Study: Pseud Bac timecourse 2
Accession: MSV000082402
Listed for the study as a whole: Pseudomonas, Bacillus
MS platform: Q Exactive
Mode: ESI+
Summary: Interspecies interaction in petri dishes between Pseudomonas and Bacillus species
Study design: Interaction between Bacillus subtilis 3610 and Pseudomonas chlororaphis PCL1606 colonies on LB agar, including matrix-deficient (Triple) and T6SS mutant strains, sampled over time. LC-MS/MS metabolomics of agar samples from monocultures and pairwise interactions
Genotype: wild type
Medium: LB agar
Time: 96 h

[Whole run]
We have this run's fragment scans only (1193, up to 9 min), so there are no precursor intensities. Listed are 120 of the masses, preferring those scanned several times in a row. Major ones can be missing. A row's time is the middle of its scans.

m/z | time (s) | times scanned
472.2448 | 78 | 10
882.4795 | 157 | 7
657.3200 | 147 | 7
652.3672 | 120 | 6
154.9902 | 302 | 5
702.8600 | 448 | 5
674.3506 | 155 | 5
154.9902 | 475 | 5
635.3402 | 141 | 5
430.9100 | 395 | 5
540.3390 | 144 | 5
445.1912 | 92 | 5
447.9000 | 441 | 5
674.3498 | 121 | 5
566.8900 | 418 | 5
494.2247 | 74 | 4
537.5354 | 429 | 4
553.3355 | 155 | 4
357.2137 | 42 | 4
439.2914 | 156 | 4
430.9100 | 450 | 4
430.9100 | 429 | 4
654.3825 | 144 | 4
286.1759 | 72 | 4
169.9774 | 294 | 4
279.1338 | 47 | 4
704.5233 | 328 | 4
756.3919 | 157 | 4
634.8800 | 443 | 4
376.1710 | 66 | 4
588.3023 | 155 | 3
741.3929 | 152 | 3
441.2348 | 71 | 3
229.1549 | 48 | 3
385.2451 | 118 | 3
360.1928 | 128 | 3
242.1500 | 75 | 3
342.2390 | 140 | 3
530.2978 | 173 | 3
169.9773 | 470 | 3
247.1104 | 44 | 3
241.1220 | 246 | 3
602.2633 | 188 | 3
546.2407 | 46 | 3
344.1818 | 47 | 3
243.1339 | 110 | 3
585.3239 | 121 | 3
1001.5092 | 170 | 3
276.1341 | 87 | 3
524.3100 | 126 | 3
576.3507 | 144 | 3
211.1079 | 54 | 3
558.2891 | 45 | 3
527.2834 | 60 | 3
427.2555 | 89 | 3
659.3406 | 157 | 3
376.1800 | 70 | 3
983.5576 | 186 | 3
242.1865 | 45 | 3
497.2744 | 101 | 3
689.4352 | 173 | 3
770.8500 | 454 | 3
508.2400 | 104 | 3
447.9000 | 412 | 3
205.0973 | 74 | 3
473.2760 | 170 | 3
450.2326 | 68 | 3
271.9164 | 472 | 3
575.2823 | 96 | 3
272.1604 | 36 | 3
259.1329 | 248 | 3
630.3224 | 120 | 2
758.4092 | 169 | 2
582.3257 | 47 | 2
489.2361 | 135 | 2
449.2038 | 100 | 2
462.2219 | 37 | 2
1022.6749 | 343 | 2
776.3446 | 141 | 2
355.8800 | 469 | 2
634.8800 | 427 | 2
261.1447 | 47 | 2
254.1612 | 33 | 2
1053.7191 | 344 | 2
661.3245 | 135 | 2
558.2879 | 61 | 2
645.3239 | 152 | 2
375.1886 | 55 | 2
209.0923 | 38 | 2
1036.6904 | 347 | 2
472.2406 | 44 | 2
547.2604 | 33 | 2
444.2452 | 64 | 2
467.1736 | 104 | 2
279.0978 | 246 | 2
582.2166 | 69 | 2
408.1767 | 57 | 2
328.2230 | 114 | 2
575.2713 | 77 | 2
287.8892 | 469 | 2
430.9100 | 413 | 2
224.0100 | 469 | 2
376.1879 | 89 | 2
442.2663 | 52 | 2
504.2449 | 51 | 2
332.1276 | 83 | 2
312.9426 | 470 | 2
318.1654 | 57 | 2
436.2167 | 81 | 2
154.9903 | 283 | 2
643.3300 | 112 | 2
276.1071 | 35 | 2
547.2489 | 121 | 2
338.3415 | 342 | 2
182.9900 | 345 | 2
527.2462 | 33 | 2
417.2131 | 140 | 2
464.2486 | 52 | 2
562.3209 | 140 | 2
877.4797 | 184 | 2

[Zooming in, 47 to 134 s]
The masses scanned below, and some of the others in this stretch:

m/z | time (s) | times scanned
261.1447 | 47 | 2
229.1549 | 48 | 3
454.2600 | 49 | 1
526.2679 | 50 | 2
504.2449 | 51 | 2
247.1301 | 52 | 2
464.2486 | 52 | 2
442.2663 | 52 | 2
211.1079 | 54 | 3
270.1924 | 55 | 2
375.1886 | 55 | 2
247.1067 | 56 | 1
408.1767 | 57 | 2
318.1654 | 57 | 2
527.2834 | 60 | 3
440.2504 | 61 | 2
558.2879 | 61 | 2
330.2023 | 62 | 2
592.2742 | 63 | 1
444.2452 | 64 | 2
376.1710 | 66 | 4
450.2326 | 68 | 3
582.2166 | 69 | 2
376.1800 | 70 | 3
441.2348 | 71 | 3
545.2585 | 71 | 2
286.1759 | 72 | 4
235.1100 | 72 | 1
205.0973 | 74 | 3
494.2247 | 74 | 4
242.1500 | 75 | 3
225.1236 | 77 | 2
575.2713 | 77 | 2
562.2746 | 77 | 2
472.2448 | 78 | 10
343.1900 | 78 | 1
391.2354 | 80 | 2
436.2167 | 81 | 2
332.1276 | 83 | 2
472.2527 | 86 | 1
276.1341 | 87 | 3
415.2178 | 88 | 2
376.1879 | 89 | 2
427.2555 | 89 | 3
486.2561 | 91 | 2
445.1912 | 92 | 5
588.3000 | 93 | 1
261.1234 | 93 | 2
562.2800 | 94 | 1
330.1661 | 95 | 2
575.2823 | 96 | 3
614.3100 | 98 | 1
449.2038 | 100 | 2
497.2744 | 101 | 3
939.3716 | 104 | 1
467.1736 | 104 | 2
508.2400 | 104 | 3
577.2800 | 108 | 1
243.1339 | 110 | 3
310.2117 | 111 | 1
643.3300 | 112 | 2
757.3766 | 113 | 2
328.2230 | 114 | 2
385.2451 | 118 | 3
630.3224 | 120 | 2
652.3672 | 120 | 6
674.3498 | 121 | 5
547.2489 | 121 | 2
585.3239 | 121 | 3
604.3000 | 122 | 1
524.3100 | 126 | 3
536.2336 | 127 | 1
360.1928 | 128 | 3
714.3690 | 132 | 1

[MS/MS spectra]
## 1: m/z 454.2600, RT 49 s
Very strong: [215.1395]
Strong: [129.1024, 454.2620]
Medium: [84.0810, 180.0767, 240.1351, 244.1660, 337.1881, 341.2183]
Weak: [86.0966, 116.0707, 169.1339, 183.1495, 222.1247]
Small ions: 129.1024 C6H13N2O+, 84.0810 C5H10N+.

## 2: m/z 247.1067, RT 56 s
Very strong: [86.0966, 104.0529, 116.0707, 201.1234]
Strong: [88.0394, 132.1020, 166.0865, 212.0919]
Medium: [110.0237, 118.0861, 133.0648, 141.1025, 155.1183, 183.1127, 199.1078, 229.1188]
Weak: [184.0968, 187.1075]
Small ions: 155.1183 C8H15N2O+, 141.1025 C7H13N2O+, 132.1020 C6H14NO2+, 118.0861 C5H12NO2+, 116.0707 C5H10NO2+, 110.0237 C5H4NO2+, 88.0394 C3H6NO2+, 86.0966 C5H12N+.

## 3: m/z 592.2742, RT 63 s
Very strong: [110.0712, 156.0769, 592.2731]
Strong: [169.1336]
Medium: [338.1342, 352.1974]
C26H38N7O9+; most likely C26H37N7O9 as [M+H]+. No structure assigned. (p = 0.90). Likely class: Polypeptides.
Peak formulas, by exact mass: 592.2731 precursor | 338.1342 C15H20N3O6+ | 169.1336 C9H17N2O+ | 156.0769 C6H10N3O2+ | 110.0712 C5H8N3+
Chance of each structure for C26H37N7O9 [M+H]+: CC(C)C(NC(=O)C1CCCN1C(=O)C(CCC(=O)O)NC(=O)C1CCC(=O)N1)C(=O)NC(Cc1cnc[nH]1)C(=O)O (in silico) 0.17 | other 0.83

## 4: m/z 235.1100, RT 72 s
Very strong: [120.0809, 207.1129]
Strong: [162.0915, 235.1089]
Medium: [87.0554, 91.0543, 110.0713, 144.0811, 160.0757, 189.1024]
C12H15N2O3+; most likely C12H14N2O3 as [M+H]+. No structure assigned. (p = 0.80). Likely class: Carboxylic acids and derivatives.
Peak formulas, by exact mass: 235.1089 precursor | 207.1129 C11H15N2O2+ loss of CO | 189.1024 C11H13N2O+ loss of CH2O2 | 162.0915 C10H12NO+ loss of C2H3NO2 | 160.0757 C10H10NO+ loss of C2H5NO2 | 144.0811 C10H10N+ loss of C2H5NO3 | 120.0809 C8H10N+ | 91.0543 C7H7+ | 87.0554 C3H7N2O+

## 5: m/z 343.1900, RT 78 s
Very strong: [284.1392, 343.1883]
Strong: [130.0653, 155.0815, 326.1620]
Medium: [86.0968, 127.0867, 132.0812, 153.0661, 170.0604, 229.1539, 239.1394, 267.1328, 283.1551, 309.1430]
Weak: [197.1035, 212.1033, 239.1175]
Tentatively NC(N)=NCCCC1NC(=O)C(Cc2c[nH]c3ccccc23)NC1=O or a related isomer (C17H22N6O2, [M+H]+). (p = 0.54). Likely class: Indoles and derivatives.
Peak formulas, by exact mass: 343.1883 precursor | 326.1620 C17H20N5O2+ loss of NH3 | 284.1392 C16H18N3O2+ loss of CH5N3 | 283.1551 C16H19N4O+ loss of CH4N2O | 239.1175 C15H15N2O+ | 197.1035 C8H13N4O2+ | 170.0604 C11H8NO+ | 155.0815 C7H11N2O2+ | 153.0661 C7H9N2O2+ | 132.0812 C9H10N+ | 130.0653 C9H8N+ | 127.0867 C6H11N2O+ | 86.0968 C5H12N+

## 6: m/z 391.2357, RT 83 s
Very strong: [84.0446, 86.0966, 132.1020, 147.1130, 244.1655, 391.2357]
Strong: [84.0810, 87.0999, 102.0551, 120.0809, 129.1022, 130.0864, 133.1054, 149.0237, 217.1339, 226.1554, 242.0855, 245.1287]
Best ion formula, uncertain: C20H31N4O4+. Possibly formed in the source. (p = 0.84).
Peak formulas, by exact mass: 391.2357 precursor | 245.1287 C14H17N2O2+ | 244.1655 C11H22N3O3+ | 226.1554 C11H20N3O2+ | 217.1339 C13H17N2O+ | 149.0237 C8H5O3+ | 147.1130 C6H15N2O2+ | 132.1020 C6H14NO2+ | 130.0864 C6H12NO2+ | 129.1022 C6H13N2O+ | 120.0809 C8H10N+ | 102.0551 C4H8NO2+ | 86.0966 C5H12N+ | 84.0810 C5H10N+ | 84.0446 C4H6NO+

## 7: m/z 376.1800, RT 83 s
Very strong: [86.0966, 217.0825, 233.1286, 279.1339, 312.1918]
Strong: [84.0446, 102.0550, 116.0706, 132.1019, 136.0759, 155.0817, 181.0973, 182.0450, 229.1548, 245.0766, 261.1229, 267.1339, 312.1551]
Small ions: 155.0817 C7H11N2O2+, 136.0759 C8H10NO+, 132.1019 C6H14NO2+, 116.0706 C5H10NO2+, 102.0550 C4H8NO2+, 86.0966 C5H12N+, 84.0446 C4H6NO+.

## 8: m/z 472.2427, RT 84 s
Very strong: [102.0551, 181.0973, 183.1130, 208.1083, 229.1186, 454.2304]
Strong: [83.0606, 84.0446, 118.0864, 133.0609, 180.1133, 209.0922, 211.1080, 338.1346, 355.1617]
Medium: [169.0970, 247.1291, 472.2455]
C20H34N5O8+; most likely C20H33N5O8 as [M+H]+. No structure assigned. (p = 0.72).
Peak formulas, by exact mass: 472.2455 precursor | 454.2304 C20H32N5O7+ loss of H2O | 355.1617 C15H23N4O6+ | 338.1346 C15H20N3O6+ | 247.1291 C10H19N2O5+ | 229.1186 C10H17N2O4+ | 211.1080 C10H15N2O3+ | 209.0922 C10H13N2O3+ | 208.1083 C10H14N3O2+ | 183.1130 C9H15N2O2+ | 181.0973 C9H13N2O2+ | 180.1133 C9H14N3O+ | 169.0970 C8H13N2O2+ | 133.0609 C4H9N2O3+ | 118.0864 C5H12NO2+ | 102.0551 C4H8NO2+ | 84.0446 C4H6NO+ | 83.0606 C4H7N2+
Chance of each structure for C20H33N5O8 [M+H]+: CC(C)C(NC(=O)C(CCC(=O)O)NC(=O)C1CCCN1C(=O)C(N)CCC(N)=O)C(=O)O (in silico) 0.13 | CC(C)C(NC(=O)C(CCC(=O)O)NC(=O)C(CCC(N)=O)NC(=O)C1CCCN1)C(=O)O (in silico) 0.03 | other 0.84

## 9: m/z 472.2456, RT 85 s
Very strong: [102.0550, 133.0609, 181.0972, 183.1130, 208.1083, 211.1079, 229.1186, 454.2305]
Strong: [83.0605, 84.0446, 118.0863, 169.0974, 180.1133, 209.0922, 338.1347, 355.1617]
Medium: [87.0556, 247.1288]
Ranked ion formulas (unconfirmed): C25H34N3O6+ 0.31; C22H38N3O6S+ 0.19. Small ions: 169.0974 C8H13N2O2+, 118.0863 C5H12NO2+, 102.0550 C4H8NO2+, 87.0556 C3H7N2O+, 84.0446 C4H6NO+, 83.0605 C4H7N2+.

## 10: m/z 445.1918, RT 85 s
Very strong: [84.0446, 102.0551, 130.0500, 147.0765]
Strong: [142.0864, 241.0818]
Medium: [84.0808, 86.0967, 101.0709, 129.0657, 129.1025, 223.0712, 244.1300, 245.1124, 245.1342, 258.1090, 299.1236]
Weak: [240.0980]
Reads as magnesium adduct ion (MgC16H36NO9Cl+). (p = 0.55)

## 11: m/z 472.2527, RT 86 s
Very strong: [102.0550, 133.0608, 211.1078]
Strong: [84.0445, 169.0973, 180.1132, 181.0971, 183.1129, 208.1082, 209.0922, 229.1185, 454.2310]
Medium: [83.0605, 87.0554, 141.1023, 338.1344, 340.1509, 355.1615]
Small ions: 169.0973 C8H13N2O2+, 141.1023 C7H13N2O+, 102.0550 C4H8NO2+, 87.0554 C3H7N2O+, 84.0445 C4H6NO+, 83.0605 C4H7N2+.

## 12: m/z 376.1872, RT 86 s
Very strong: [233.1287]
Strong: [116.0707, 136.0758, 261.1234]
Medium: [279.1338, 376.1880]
Likely Pro-Tyr-Pro, O=C(NC(Cc1ccc(O)cc1)C(=O)N1CCCC1C(=O)O)C1CCCN1 or a close isomer (C19H25N3O5, [M+H]+). (p = 0.73).
Peak formulas, by exact mass: 376.1880 precursor | 279.1338 C14H19N2O4+ loss of C5H7NO | 261.1234 C14H17N2O3+ | 233.1287 C13H17N2O2+ | 136.0758 C8H10NO+ | 116.0707 C5H10NO2+

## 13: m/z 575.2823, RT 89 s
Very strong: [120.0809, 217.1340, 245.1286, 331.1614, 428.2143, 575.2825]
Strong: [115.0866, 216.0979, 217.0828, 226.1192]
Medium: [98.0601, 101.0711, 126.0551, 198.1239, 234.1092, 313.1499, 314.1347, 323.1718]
Likely NC(=O)CCC(NC(=O)C1CCCN1C(=O)C1CCCN1C(=O)C(N)Cc1ccccc1)C(=O)NC(CO)C(=O)O or a close isomer (C27H38N6O8, [M+H]+). (p = 0.78). Likely class: Polypeptides.
Peak formulas, by exact mass: 575.2825 precursor | 428.2143 C18H30N5O7+ | 331.1614 C13H23N4O6+ | 314.1347 C13H20N3O6+ | 313.1499 C13H21N4O5+ | 245.1286 C14H17N2O2+ | 234.1092 C8H16N3O5+ | 226.1192 C10H16N3O3+ | 217.1340 C13H17N2O+ | 216.0979 C8H14N3O4+ | 198.1239 C9H16N3O2+ | 126.0551 C6H8NO2+ | 120.0809 C8H10N+ | 115.0866 C5H11N2O+ | 101.0711 C4H9N2O+ | 98.0601 C5H8NO+

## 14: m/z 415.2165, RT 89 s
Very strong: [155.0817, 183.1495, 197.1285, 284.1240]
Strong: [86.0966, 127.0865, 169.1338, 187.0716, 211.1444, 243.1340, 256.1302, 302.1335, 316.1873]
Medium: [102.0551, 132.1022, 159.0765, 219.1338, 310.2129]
Small ions: 169.1338 C9H17N2O+, 159.0765 C6H11N2O3+, 155.0817 C7H11N2O2+, 132.1022 C6H14NO2+, 102.0551 C4H8NO2+, 86.0966 C5H12N+.

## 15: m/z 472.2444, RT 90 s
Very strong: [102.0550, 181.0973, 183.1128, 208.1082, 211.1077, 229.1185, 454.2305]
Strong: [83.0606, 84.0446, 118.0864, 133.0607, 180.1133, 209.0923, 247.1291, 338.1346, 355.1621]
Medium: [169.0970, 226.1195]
Small ions: 118.0864 C5H12NO2+, 102.0550 C4H8NO2+, 84.0446 C4H6NO+, 83.0606 C4H7N2+.

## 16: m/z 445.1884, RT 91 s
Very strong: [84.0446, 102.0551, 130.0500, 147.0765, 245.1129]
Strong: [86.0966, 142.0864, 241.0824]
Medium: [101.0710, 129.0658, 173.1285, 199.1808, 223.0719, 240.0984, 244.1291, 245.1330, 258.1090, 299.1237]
Small ions: 147.0765 C5H11N2O3+, 142.0864 C7H12NO2+, 130.0500 C5H8NO3+, 129.0658 C5H9N2O2+, 102.0551 C4H8NO2+, 101.0710 C4H9N2O+, 86.0966 C5H12N+, 84.0446 C4H6NO+.

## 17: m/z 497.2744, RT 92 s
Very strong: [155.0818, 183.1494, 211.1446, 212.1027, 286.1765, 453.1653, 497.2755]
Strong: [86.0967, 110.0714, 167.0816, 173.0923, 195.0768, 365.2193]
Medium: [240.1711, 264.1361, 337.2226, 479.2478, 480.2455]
Ranked ion formulas (unconfirmed): C27H37N4O5+ 0.13. Small ions: 173.0923 C7H13N2O3+, 167.0816 C8H11N2O2+, 155.0818 C7H11N2O2+, 86.0967 C5H12N+.

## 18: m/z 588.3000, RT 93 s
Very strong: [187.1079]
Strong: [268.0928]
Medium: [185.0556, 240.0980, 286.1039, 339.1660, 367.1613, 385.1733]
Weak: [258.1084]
Best ion formula, uncertain: C24H42N7O10+. This ion alone may not settle the call. (p = 0.68).
Peak formulas, by exact mass: 268.0928 C11H14N3O5+ | 240.0980 C10H14N3O4+ | 187.1079 C8H15N2O3+ | 185.0556 C7H9N2O4+

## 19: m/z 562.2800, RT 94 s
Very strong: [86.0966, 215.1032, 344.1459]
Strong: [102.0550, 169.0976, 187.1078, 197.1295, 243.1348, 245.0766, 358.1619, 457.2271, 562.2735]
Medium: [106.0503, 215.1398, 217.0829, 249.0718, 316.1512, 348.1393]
Small ions: 106.0503 C3H8NO3+, 102.0550 C4H8NO2+, 86.0966 C5H12N+.

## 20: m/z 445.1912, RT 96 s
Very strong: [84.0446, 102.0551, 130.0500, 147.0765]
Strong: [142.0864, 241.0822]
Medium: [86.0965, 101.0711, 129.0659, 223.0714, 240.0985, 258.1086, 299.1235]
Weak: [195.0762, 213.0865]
Reads as magnesium adduct ion (MgC16H36NO9Cl+). (p = 0.55)

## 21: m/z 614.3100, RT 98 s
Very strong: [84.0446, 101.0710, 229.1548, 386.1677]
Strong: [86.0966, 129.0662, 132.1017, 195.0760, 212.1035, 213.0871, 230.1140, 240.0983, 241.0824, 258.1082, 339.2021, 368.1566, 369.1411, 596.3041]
Small ions: 129.0662 C5H9N2O2+, 101.0710 C4H9N2O+, 86.0966 C5H12N+, 84.0446 C4H6NO+.

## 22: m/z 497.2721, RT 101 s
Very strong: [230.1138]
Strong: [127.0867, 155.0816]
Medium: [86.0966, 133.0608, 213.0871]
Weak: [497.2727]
Tentatively CCC(C)C(NC(=O)C1CCCN1C(=O)CN)C(=O)N1CCCC1C(=O)NC(CC(N)=O)C(=O)O or a related isomer (C22H36N6O7, [M+H]+). (p = 0.52). Likely class: Polypeptides.
Peak formulas, by exact mass: 497.2727 precursor | 230.1138 C9H16N3O4+ | 213.0871 C9H13N2O4+ | 155.0816 C7H11N2O2+ | 133.0608 C4H9N2O3+ | 127.0867 C6H11N2O+ | 86.0966 C5H12N+

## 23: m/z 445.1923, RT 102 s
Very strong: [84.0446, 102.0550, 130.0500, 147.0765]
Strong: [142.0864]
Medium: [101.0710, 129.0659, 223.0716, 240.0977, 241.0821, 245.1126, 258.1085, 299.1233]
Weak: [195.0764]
Reads as magnesium adduct ion (MgC16H36NO9Cl+). (p = 0.55)

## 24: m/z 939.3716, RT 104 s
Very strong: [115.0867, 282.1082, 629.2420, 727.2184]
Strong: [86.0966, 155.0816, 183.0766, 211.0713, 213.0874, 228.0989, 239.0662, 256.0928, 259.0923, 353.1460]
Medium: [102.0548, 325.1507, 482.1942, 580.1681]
Small ions: 155.0816 C7H11N2O2+, 115.0867 C5H11N2O+, 102.0548 C4H8NO2+, 86.0966 C5H12N+.

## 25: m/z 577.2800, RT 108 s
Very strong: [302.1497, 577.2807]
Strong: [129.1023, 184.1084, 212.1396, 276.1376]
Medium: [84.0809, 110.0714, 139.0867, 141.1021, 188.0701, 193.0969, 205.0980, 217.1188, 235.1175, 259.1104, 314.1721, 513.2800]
Small ions: 139.0867 C7H11N2O+, 129.1023 C6H13N2O+, 84.0809 C5H10N+.

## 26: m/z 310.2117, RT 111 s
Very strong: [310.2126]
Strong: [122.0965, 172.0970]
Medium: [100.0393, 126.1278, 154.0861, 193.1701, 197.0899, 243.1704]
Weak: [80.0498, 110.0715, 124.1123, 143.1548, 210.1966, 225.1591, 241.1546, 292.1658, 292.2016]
C16H28N3O3+; most likely C16H27N3O3 as [M+H]+. No structure assigned. (p = 0.72).
Peak formulas, by exact mass: 310.2126 precursor | 292.2016 C16H26N3O2+ loss of H2O | 243.1704 C12H23N2O3+ loss of C4H5N | 241.1546 C12H21N2O3+ loss of C4H7N | 225.1591 C12H21N2O2+ loss of C4H7NO | 210.1966 C12H24N3+ | 193.1701 C12H21N2+ | 172.0970 C8H14NO3+ | 154.0861 C8H12NO2+ | 143.1548 C8H19N2+ | 126.1278 C8H16N+ | 124.1123 C8H14N+ | 122.0965 C8H12N+ | 110.0715 C5H8N3+ | 100.0393 C4H6NO2+ | 80.0498 C5H6N+
Chance of each structure for C16H27N3O3 [M+H]+: O=C(O)CCC(=O)NCCCCNCCCCn1cccc1 (in silico) 0.16 | other 0.84

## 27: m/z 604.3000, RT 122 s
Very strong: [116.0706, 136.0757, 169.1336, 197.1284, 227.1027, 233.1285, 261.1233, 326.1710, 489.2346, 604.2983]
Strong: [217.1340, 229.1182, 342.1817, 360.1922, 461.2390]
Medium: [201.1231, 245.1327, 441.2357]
Likely beta-casochemotide-1, CC(C)C(NC(=O)C1CCCN1C(=O)C(N)Cc1ccc(O)cc1)C(=O)NC(CCC(=O)O)C(=O)N1CCCC1C(=O)O or a close isomer (C29H41N5O9, [M+H]+). (p = 0.79). Likely class: Polypeptides.
Peak formulas, by exact mass: 604.2983 precursor | 489.2346 C24H33N4O7+ | 461.2390 C23H33N4O6+ | 441.2357 C20H33N4O7+ | 360.1922 C19H26N3O4+ | 342.1817 C19H24N3O3+ | 326.1710 C15H24N3O5+ | 261.1233 C14H17N2O3+ | 245.1327 C19H17+ | 233.1285 C13H17N2O2+ | 229.1182 C10H17N2O4+ | 227.1027 C10H15N2O4+ | 217.1340 C13H17N2O+ | 201.1231 C9H17N2O3+ | 197.1284 C10H17N2O2+ | 169.1336 C9H17N2O+ | 136.0757 C8H10NO+ | 116.0706 C5H10NO2+

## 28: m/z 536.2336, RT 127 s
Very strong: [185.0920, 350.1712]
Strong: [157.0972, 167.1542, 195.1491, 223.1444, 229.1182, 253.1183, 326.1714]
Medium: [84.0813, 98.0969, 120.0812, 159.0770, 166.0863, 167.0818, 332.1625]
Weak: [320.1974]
Best ion formula, uncertain: C24H34N5O9+. (p = 0.51).
Peak formulas, by exact mass: 350.1712 C17H24N3O5+ | 326.1714 C15H24N3O5+ | 253.1183 C12H17N2O4+ | 229.1182 C10H17N2O4+ | 223.1444 C12H19N2O2+ | 195.1491 C11H19N2O+ | 185.0920 C8H13N2O3+ | 167.1542 C10H19N2+ | 167.0818 C8H11N2O2+ | 166.0863 C9H12NO2+ | 159.0770 C6H11N2O3+ | 157.0972 C7H13N2O2+ | 120.0812 C8H10N+ | 98.0969 C6H12N+ | 84.0813 C5H10N+

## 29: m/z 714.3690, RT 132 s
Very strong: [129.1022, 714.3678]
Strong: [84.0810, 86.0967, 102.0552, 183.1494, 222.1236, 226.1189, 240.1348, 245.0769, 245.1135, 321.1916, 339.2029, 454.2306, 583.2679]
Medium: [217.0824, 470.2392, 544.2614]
Small ions: 102.0552 C4H8NO2+, 86.0967 C5H12N+, 84.0810 C5H10N+.

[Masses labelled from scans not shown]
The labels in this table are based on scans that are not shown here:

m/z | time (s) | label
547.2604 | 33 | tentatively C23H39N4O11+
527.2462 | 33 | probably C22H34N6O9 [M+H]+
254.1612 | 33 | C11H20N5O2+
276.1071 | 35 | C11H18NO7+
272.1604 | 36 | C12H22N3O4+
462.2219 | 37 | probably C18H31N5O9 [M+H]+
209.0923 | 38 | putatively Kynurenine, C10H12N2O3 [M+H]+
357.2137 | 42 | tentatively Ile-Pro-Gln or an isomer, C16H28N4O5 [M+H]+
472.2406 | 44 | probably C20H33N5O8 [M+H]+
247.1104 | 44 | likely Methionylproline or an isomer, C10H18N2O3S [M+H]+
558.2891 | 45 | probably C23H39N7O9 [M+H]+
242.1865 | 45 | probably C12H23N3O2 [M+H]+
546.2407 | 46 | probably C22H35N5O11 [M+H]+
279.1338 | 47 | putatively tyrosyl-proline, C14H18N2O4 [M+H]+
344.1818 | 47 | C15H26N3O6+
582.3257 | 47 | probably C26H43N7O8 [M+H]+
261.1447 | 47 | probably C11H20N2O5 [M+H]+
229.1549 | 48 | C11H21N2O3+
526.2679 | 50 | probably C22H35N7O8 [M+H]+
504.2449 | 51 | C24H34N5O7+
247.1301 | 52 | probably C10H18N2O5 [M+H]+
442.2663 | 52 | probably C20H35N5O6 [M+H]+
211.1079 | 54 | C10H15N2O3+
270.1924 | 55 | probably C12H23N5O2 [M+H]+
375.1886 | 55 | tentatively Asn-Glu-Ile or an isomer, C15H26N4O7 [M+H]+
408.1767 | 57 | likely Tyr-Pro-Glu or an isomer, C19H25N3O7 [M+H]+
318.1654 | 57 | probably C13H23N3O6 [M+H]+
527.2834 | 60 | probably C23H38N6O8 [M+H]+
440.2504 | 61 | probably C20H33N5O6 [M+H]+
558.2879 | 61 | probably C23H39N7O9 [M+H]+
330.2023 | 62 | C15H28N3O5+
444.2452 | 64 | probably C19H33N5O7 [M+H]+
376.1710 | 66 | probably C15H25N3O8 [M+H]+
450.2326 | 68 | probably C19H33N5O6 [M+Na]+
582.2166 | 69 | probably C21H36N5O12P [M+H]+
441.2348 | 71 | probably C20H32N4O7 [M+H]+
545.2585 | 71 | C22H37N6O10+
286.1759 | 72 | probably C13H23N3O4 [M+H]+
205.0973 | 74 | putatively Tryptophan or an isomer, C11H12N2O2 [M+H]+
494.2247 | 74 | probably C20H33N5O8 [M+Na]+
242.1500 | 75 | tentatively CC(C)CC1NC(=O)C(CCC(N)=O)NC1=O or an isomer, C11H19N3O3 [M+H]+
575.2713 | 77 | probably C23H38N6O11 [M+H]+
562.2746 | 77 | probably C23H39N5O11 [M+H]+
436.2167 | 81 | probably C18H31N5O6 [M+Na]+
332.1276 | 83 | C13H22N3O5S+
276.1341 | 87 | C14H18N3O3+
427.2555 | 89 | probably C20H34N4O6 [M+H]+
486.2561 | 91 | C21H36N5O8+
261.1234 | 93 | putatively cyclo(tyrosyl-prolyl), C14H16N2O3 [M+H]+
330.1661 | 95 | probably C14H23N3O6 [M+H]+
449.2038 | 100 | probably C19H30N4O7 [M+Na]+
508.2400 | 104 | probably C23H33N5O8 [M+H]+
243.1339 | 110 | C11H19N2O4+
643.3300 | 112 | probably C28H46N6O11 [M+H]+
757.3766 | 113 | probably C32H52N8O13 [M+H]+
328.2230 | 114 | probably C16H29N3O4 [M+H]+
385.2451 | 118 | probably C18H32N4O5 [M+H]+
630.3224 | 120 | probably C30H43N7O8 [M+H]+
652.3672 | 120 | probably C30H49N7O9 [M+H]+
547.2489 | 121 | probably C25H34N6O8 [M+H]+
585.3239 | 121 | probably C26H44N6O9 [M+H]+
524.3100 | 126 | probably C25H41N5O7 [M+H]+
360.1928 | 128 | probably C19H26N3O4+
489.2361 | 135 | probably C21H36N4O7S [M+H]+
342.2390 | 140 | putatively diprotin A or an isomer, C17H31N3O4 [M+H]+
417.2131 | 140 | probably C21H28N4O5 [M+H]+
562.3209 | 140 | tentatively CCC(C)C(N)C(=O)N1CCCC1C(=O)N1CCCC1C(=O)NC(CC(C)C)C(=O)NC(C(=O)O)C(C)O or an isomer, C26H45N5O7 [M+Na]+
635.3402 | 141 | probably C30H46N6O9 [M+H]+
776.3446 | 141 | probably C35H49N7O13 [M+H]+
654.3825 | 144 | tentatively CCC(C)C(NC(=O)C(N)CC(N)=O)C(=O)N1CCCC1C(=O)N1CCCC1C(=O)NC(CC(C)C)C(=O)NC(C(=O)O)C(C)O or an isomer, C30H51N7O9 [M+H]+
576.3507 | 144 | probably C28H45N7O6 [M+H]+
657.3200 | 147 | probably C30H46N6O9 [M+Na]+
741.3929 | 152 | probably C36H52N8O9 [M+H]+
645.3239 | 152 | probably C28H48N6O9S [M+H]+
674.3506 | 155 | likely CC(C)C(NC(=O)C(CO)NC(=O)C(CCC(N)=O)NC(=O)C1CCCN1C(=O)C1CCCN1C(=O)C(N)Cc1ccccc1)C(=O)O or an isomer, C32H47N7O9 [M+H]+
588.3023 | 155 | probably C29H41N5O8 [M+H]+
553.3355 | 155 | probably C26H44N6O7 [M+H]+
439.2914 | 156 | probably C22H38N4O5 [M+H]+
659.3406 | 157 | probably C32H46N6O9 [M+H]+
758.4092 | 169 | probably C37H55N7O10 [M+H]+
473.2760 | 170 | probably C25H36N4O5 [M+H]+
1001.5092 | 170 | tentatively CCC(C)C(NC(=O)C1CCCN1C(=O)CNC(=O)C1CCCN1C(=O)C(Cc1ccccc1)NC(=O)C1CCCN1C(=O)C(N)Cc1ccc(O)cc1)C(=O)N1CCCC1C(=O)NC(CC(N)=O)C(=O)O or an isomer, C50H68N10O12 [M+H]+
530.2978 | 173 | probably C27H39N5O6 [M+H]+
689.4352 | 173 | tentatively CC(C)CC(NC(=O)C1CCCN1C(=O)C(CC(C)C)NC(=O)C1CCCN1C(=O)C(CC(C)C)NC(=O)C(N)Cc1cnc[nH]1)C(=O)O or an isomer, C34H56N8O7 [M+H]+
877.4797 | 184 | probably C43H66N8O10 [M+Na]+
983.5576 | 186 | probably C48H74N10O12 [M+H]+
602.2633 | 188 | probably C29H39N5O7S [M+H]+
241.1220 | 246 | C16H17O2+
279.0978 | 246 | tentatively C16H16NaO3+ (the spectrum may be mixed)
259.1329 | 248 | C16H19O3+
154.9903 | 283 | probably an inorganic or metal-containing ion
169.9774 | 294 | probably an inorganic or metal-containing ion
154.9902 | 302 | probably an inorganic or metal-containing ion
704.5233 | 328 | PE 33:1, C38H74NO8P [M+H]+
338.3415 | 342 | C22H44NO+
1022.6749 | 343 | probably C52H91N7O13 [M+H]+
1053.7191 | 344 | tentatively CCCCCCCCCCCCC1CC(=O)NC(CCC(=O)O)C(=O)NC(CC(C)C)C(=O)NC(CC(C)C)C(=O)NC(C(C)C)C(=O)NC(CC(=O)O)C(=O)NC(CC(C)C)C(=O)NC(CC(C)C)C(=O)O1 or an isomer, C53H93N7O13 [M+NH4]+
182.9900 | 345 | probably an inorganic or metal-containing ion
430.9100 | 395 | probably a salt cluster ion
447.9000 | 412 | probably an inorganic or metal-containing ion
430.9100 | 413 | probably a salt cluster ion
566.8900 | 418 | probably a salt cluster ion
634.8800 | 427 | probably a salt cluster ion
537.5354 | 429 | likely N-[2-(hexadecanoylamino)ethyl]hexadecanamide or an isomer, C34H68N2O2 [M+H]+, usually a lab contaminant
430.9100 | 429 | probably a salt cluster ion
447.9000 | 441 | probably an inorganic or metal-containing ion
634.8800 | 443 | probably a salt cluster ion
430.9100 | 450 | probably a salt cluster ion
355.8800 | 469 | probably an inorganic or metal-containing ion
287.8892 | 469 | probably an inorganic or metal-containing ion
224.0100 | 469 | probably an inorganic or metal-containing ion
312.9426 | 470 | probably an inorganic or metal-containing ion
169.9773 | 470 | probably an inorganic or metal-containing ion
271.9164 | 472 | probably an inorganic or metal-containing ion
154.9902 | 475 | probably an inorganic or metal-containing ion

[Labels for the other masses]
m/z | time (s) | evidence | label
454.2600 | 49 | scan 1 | not assigned
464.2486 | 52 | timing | probably [M+Na]+ of the molecule that gives 442.2663 (C20H35N5O6)
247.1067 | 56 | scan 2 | not assigned
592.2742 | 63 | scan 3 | probably C26H37N7O9 [M+H]+
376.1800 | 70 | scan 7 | not assigned
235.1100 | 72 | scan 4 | probably C12H14N2O3 [M+H]+
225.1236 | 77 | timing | probably [M+H-NH3]+ of the molecule that gives 242.1500 (tentatively CC(C)CC1NC(=O)C(CCC(N)=O)NC1=O or an isomer)
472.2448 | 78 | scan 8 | probably C20H33N5O8 [M+H]+
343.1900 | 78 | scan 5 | tentatively NC(N)=NCCCC1NC(=O)C(Cc2c[nH]c3ccccc23)NC1=O or an isomer, C17H22N6O2 [M+H]+
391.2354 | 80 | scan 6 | tentatively C20H31N4O4+
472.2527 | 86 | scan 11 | not assigned
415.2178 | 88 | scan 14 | not assigned
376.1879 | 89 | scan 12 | likely Pro-Tyr-Pro or an isomer, C19H25N3O5 [M+H]+
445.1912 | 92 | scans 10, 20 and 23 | probably a magnesium adduct ion
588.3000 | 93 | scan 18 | tentatively C24H42N7O10+
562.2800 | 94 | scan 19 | not assigned
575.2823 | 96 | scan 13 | likely NC(=O)CCC(NC(=O)C1CCCN1C(=O)C1CCCN1C(=O)C(N)Cc1ccccc1)C(=O)NC(CO)C(=O)O or an isomer, C27H38N6O8 [M+H]+
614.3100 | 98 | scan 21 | not assigned
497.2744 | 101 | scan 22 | tentatively CCC(C)C(NC(=O)C1CCCN1C(=O)CN)C(=O)N1CCCC1C(=O)NC(CC(N)=O)C(=O)O or an isomer, C22H36N6O7 [M+H]+
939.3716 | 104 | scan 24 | not assigned
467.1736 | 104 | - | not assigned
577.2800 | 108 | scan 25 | not assigned
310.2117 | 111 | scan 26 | probably C16H27N3O3 [M+H]+
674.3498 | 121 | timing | probably [M+Na]+ of the molecule that gives 652.3672 (C30H49N7O9)
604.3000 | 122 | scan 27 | likely beta-casochemotide-1 or an isomer, C29H41N5O9 [M+H]+
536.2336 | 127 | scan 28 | tentatively C24H34N5O9+
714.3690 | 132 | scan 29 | not assigned
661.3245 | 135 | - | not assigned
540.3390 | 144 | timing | probably [M+H]+ of the molecule that gives 562.3209 (C26H45N5O7)
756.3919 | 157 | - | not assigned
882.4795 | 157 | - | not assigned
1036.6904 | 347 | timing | probably [M+H]+ of the molecule that gives 1053.7191 (C53H93N7O13)
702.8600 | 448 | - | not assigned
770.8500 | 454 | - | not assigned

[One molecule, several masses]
- At 52 s, 2 masses probably come from one molecule, C20H35N5O6: 442.2663 [M+H]+ and 464.2486 [M+Na]+.
- At 75 s, 2 masses probably come from one molecule, tentatively CC(C)CC1NC(=O)C(CCC(N)=O)NC1=O or an isomer (C11H19N3O3): 242.1500 [M+H]+ and 225.1236 [M+H-NH3]+.
- At 120 s, 2 masses probably come from one molecule, C30H49N7O9: 652.3672 [M+H]+ and 674.3498 [M+Na]+.
- At 140 s, 2 masses probably come from one molecule, tentatively CCC(C)C(N)C(=O)N1CCCC1C(=O)N1CCCC1C(=O)NC(CC(C)C)C(=O)NC(C(=O)O)C(C)O or an isomer (C26H45N5O7): 562.3209 [M+Na]+ and 540.3390 [M+H]+.
- At 344 s, 2 masses probably come from one molecule, tentatively CCCCCCCCCCCCC1CC(=O)NC(CCC(=O)O)C(=O)NC(CC(C)C)C(=O)NC(CC(C)C)C(=O)NC(C(C)C)C(=O)NC(CC(=O)O)C(=O)NC(CC(C)C)C(=O)NC(CC(C)C)C(=O)O1 or an isomer (C53H93N7O13): 1053.7191 [M+NH4]+ and 1036.6904 [M+H]+.